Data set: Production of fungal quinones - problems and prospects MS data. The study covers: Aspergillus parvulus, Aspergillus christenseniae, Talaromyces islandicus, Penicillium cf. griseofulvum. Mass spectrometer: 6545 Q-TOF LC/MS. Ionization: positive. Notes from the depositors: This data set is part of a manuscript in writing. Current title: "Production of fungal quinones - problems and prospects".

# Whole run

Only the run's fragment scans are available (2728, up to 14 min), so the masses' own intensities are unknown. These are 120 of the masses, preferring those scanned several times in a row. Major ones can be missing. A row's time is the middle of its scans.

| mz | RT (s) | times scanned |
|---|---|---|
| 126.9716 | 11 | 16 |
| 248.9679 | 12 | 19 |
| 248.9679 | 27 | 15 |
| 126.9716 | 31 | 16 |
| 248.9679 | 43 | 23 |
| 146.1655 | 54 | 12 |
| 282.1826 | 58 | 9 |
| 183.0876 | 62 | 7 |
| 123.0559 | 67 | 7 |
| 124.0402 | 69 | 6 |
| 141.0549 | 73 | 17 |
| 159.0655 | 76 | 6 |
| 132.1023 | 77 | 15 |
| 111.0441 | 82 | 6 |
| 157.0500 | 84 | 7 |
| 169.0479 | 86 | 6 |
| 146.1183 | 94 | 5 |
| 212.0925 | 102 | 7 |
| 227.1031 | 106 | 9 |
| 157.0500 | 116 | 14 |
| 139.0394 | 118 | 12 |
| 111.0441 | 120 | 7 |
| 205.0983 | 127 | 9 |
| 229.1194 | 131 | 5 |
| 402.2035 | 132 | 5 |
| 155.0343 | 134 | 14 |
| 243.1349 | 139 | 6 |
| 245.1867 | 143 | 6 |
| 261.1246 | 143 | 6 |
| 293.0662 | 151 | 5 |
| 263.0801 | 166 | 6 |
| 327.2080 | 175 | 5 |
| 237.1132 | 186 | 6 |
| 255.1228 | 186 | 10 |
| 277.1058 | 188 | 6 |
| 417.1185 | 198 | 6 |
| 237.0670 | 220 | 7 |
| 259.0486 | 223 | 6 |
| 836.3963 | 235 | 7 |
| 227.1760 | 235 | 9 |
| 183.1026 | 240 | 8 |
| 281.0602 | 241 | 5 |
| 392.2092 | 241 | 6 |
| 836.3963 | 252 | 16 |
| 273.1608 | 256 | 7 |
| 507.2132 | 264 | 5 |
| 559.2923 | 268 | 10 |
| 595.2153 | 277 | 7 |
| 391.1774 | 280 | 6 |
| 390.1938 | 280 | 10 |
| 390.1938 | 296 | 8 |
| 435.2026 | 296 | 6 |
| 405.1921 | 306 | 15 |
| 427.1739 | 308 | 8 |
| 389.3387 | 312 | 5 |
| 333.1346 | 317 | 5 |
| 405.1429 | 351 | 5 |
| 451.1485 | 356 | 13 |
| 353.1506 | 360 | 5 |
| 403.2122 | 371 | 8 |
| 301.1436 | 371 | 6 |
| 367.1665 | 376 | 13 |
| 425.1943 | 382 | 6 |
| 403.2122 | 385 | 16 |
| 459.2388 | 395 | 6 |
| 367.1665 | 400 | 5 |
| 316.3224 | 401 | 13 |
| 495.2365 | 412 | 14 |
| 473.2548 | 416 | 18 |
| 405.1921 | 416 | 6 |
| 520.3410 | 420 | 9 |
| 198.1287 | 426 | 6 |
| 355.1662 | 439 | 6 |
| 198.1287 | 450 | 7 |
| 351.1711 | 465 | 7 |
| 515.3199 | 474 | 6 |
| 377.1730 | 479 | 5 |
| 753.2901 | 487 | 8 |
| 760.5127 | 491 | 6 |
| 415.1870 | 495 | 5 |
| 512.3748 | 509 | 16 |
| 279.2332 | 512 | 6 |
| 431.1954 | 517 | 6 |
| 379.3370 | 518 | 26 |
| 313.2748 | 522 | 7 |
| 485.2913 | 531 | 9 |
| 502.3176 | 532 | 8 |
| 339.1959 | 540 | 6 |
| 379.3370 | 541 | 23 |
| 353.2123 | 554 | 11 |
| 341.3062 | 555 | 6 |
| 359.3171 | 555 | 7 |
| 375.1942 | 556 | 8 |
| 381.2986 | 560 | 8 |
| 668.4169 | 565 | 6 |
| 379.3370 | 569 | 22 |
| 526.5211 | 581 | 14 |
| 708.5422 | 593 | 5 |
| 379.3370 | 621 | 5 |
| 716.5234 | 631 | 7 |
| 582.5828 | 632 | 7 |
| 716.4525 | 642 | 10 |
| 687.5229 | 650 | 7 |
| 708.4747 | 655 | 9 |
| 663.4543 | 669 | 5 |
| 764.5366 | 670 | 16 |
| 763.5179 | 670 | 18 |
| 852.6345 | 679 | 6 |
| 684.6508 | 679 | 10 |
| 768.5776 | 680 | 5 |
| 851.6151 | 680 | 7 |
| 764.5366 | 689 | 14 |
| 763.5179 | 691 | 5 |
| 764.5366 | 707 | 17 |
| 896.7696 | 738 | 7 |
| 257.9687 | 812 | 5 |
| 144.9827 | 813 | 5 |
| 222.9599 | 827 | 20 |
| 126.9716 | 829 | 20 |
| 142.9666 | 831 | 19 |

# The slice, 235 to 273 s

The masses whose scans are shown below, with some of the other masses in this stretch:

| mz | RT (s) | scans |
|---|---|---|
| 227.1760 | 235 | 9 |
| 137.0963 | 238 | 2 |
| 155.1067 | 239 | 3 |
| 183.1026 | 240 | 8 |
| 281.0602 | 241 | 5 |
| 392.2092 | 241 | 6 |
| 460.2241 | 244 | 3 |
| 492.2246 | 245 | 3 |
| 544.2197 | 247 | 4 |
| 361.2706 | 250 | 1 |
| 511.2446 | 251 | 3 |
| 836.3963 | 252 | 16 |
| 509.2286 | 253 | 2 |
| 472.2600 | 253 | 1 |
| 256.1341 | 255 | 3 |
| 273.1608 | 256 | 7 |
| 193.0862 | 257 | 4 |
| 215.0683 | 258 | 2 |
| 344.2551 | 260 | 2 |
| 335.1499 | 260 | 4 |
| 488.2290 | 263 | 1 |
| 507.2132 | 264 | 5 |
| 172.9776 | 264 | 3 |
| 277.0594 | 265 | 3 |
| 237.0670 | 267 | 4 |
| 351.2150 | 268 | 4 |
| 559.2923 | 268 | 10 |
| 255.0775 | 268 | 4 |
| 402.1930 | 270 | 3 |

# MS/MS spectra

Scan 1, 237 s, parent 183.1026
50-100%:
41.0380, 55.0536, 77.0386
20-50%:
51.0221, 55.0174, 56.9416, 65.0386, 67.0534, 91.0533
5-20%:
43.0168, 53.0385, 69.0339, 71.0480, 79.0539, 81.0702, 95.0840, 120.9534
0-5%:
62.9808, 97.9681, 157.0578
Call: C10H15O3+; most likely C10H14O3 as [M+H]+. No structure assigned.
Peaks: 41.0380 C3H5+; 43.0168 C2H3O+; 51.0221 C4H3+; 53.0385 C4H5+; 55.0174 C3H3O+; 55.0536 C4H7+; 65.0386 C5H5+; 67.0534 C5H7+; 69.0339 C4H5O+; 71.0480 C4H7O+; 77.0386 C6H5+; 79.0539 C6H7+; 81.0702 C6H9+; 91.0533 C7H7+; 95.0840 C7H11+

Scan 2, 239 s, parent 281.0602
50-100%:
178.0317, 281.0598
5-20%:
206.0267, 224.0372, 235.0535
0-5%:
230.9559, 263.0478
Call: C12H13N2O4S+; most likely C12H12N2O4S as [M+H]+. No structure assigned. Class: Carboxylic acids and derivatives.
Peaks: 178.0317 C9H8NOS+; 206.0267 C10H8NO2S+; 224.0372 C10H10NO3S+; 235.0535 C11H11N2O2S+; 281.0598 C12H13N2O4S+ (precursor)
Chance of each structure for C12H12N2O4S [M+H]+: O=C(O)CNC(=O)C1CSC(c2ccccc2O)=N1 (in silico) 0.15; something else 0.85

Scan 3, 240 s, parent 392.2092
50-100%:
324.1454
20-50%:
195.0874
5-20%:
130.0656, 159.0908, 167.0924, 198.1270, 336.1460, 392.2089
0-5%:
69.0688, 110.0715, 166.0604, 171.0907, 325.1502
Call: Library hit: Roquefortine D; C22H25N5O2; [M+H]+; C(c1cnc[nH]1)C1NC(=O)C2CC3(C(C)(C)C=C)c4ccccc4NC3N2C1=O. Belongs to Organoheterocyclic compounds > Indoles and derivatives.
Peaks: 69.0688 C5H9+ (piece *C(C)(C)C=C); 110.0715 C5H8N3+ histidine immonium; 130.0656 C9H8N+; 159.0908 C10H11N2+; 166.0604 C7H8N3O2+; 167.0924 C7H11N4O+; 195.0874 C8H11N4O2+; 198.1270 C14H16N+; 324.1454 C17H18N5O2+ (piece *C12CC3C(=O)NC(Cc4cnc[nH]4)C(=O)N3C1Nc1ccccc12); 336.1460 C18H18N5O2+; 392.2089 C22H26N5O2+ (precursor)

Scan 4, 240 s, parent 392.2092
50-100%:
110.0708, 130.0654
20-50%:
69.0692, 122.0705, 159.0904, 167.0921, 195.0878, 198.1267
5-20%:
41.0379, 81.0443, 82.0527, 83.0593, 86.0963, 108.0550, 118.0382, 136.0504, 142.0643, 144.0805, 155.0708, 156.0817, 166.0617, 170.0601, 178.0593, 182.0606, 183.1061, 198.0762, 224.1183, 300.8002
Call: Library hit: Roquefortine D; C22H25N5O2; [M+H]+; C(c1cnc[nH]1)C1NC(=O)C2CC3(C(C)(C)C=C)c4ccccc4NC3N2C1=O. Compound class: Organoheterocyclic compounds / Indoles and derivatives.
Peaks: 41.0379 C3H5+; 69.0692 C5H9+ (piece *C(C)(C)C=C); 81.0443 C4H5N2+ (piece *Cc1cnc[nH]1); 83.0593 C4H7N2+ (piece *Cc1cnc[nH]1); 108.0550 C5H6N3+; 110.0708 C5H8N3+ histidine immonium; 122.0705 C6H8N3+; 130.0654 C9H8N+; 136.0504 C6H6N3O+; 142.0643 C10H8N+; 144.0805 C10H10N+; 159.0904 C10H11N2+; 167.0921 C7H11N4O+; 170.0601 C11H8NO+; 178.0593 C8H8N3O2+; 182.0606 C12H8NO+; 195.0878 C8H11N4O2+; 198.1267 C14H16N+; 224.1183 C14H14N3+

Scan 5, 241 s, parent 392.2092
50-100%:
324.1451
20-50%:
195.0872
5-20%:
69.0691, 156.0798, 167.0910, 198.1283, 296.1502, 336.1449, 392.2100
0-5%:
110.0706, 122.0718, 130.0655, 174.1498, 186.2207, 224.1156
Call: Roquefortine D, C22H25N5O2, [M+H]+, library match (level 2). SMILES C=CC(C)(C)C12CC3C(=O)NC(Cc4cnc[nH]4)C(=O)N3C1Nc1ccccc12. Compound class: Indoles and derivatives.
Peaks: 69.0691 C5H9+ (piece *C(C)(C)C=C); 110.0706 C5H8N3+ histidine immonium; 130.0655 C9H8N+; 167.0910 C7H11N4O+; 195.0872 C8H11N4O2+; 198.1283 C14H16N+; 296.1502 C16H18N5O+; 324.1451 C17H18N5O2+ (piece *C12CC3C(=O)NC(Cc4cnc[nH]4)C(=O)N3C1Nc1ccccc12); 336.1449 C18H18N5O2+; 392.2100 C22H26N5O2+ (precursor)

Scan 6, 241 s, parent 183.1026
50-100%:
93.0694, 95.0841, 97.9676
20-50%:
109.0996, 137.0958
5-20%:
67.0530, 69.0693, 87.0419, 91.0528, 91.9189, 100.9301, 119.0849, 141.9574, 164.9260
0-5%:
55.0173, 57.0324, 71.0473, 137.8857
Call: C10H15O3+; most likely C10H14O3 as [M+H]+. No structure assigned.
Peaks: 55.0173 C3H3O+; 67.0530 C5H7+; 69.0693 C5H9+; 91.0528 C7H7+; 93.0694 C7H9+; 95.0841 C7H11+; 109.0996 C8H13+; 119.0849 C9H11+; 137.0958 C9H13O+

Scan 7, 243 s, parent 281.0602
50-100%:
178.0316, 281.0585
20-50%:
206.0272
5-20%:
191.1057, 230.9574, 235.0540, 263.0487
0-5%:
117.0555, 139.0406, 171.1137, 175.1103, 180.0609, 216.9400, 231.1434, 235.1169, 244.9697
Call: C12H13N2O4S+; most likely C12H12N2O4S as [M+H]+. No structure assigned. Class: Carboxylic acids and derivatives.
Peaks: 178.0316 C9H8NOS+; 206.0272 C10H8NO2S+; 235.0540 C11H11N2O2S+; 263.0487 C12H11N2O3S+; 281.0585 C12H13N2O4S+ (precursor)
Chance of each structure for C12H12N2O4S [M+H]+: O=C(O)CNC(=O)C1CSC(c2ccccc2O)=N1 (in silico) 0.15; something else 0.85

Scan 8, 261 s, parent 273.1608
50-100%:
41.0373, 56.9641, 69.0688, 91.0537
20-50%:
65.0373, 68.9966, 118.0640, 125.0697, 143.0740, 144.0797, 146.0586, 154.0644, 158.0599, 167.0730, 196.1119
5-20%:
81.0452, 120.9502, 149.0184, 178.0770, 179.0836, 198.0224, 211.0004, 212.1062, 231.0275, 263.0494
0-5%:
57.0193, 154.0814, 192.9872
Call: Best ion formula, uncertain: C16H21N2O2+.
Peaks: 41.0373 C3H5+; 65.0373 C5H5+; 68.9966 C3HO2+; 69.0688 C5H9+; 81.0452 C4H5N2+; 91.0537 C7H7+; 118.0640 C8H8N+; 125.0697 C6H9N2O+; 144.0797 C10H10N+; 146.0586 C9H8NO+; 154.0644 C11H8N+; 158.0599 C10H8NO+; 167.0730 C12H9N+•; 178.0770 C14H10+•; 179.0836 C14H11+; 196.1119 C14H14N+; 212.1062 C14H14NO+

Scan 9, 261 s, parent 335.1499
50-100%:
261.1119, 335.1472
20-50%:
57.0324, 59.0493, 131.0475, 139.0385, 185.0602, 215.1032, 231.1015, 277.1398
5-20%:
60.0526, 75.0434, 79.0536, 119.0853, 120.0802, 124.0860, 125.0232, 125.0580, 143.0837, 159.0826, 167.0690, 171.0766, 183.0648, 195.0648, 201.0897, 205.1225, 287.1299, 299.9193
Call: Fragments with one fitting formula: 120.0802 C8H10N+, 119.0853 C9H11+, 79.0536 C6H7+, 75.0434 C3H7O2+, 59.0493 C3H7O+, 57.0324 C3H5O+. No confident formula. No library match.

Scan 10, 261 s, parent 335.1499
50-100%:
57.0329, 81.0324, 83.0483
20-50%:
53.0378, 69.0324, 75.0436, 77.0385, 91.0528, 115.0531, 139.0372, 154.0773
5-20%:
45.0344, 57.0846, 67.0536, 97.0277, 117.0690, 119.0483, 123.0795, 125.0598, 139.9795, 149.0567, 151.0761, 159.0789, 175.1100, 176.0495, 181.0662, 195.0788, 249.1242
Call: Best ion formula, uncertain: C18H23O6+.
Peaks: 45.0344 C2H5O+; 53.0378 C4H5+; 57.0329 C3H5O+; 67.0536 C5H7+; 69.0324 C4H5O+; 75.0436 C3H7O2+; 77.0385 C6H5+; 81.0324 C5H5O+; 83.0483 C5H7O+; 91.0528 C7H7+; 97.0277 C5H5O2+; 115.0531 C9H7+; 117.0690 C9H9+; 119.0483 C8H7O+; 123.0795 C8H11O+; 125.0598 C7H9O2+; 154.0773 C12H10+•; 159.0789 C11H11O+; 175.1100 C12H15O+

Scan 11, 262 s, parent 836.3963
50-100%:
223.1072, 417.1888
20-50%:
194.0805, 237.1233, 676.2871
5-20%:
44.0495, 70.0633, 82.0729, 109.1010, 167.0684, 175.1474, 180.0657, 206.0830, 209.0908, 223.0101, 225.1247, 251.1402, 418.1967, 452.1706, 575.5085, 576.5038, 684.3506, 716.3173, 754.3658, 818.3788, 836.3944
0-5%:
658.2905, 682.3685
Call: Neutral losses: H2O to 818.3788. Fragments with one fitting formula: 109.1010 C8H13+, 44.0495 C2H6N+. No confident formula. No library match.

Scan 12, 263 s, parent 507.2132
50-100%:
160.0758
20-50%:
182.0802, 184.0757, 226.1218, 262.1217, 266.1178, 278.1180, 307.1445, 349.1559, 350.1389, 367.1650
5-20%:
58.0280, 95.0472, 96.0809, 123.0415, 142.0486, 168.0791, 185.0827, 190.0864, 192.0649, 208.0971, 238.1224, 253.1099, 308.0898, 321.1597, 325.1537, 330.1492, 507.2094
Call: Fragments with one fitting formula: 96.0809 C6H10N+, 58.0280 C2H4NO+. No confident formula. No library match.

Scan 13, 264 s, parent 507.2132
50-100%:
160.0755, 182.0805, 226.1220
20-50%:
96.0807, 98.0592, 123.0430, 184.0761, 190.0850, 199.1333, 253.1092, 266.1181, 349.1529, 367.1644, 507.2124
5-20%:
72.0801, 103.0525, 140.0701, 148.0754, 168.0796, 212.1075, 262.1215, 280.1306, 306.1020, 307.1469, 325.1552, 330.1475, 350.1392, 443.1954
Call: Neutral losses: CH2O2 + H2O to 443.1954. Fragments with one fitting formula: 96.0807 C6H10N+, 72.0801 C4H10N+. No confident formula. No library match.

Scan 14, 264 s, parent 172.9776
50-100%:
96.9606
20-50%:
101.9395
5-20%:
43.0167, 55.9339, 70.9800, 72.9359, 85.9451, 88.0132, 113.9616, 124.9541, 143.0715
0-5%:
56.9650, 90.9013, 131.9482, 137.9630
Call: Likely inorganic or metal-containing ion.

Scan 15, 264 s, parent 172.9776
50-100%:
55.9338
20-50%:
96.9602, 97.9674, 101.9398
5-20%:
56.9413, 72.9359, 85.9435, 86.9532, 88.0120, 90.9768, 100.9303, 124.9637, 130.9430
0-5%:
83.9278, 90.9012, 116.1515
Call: Likely inorganic or metal-containing ion.

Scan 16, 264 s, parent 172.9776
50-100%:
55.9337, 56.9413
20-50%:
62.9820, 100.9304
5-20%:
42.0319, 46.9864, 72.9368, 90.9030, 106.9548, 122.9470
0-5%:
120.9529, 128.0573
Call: Likely inorganic or metal-containing ion.

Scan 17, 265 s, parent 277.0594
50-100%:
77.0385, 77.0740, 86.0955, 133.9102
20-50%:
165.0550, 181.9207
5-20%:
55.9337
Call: Ion formula C14H10N2NaO3+; adduct and structure open. Another ion of the same compound would help confirm this. Much of the strong signal is not assigned to this ion.

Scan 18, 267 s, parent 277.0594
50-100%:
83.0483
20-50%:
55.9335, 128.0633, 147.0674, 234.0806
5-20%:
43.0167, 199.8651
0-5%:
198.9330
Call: Ion formula C14H10N2NaO3+; adduct and structure open. Another ion of the same compound would help confirm this.

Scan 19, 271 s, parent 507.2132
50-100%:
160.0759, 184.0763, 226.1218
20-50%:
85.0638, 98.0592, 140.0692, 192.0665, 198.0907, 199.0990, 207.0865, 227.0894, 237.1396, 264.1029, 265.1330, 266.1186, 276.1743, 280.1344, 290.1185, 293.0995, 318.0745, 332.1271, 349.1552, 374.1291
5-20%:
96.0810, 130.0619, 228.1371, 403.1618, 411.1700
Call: Fragments with one fitting formula: 96.0810 C6H10N+. No confident formula. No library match.

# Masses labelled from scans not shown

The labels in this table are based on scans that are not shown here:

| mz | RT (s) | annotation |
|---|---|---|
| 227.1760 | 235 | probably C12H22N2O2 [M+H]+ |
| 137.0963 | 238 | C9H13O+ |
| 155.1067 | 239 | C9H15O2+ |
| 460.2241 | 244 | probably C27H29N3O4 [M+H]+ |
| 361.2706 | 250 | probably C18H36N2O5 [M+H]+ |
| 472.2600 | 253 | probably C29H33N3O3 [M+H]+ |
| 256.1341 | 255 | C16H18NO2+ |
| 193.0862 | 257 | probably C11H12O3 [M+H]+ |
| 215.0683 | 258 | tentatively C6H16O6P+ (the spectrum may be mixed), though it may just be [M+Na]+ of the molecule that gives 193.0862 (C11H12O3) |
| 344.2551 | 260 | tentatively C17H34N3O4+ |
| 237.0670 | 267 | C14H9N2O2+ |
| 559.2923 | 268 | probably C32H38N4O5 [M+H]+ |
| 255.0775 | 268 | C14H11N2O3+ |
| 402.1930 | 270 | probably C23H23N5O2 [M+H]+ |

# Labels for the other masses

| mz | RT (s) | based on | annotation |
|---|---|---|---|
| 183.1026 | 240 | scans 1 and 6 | probably C10H14O3 [M+H]+ |
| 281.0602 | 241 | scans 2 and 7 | probably C12H12N2O4S [M+H]+ |
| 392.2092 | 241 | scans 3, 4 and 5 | putatively Roquefortine D, C22H25N5O2 [M+H]+ |
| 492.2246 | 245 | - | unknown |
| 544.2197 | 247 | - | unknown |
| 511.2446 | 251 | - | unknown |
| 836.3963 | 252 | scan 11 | unknown |
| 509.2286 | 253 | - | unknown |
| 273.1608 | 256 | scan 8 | tentatively C16H21N2O2+ |
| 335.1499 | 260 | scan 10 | tentatively C18H23O6+ |
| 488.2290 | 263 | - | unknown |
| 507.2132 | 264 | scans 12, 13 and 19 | unknown |
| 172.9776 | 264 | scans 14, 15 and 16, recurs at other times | probably an inorganic or metal-containing ion (perhaps background, or a peak's tail) |
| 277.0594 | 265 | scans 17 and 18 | probably C14H10N2NaO3+ (the spectrum may be mixed) |
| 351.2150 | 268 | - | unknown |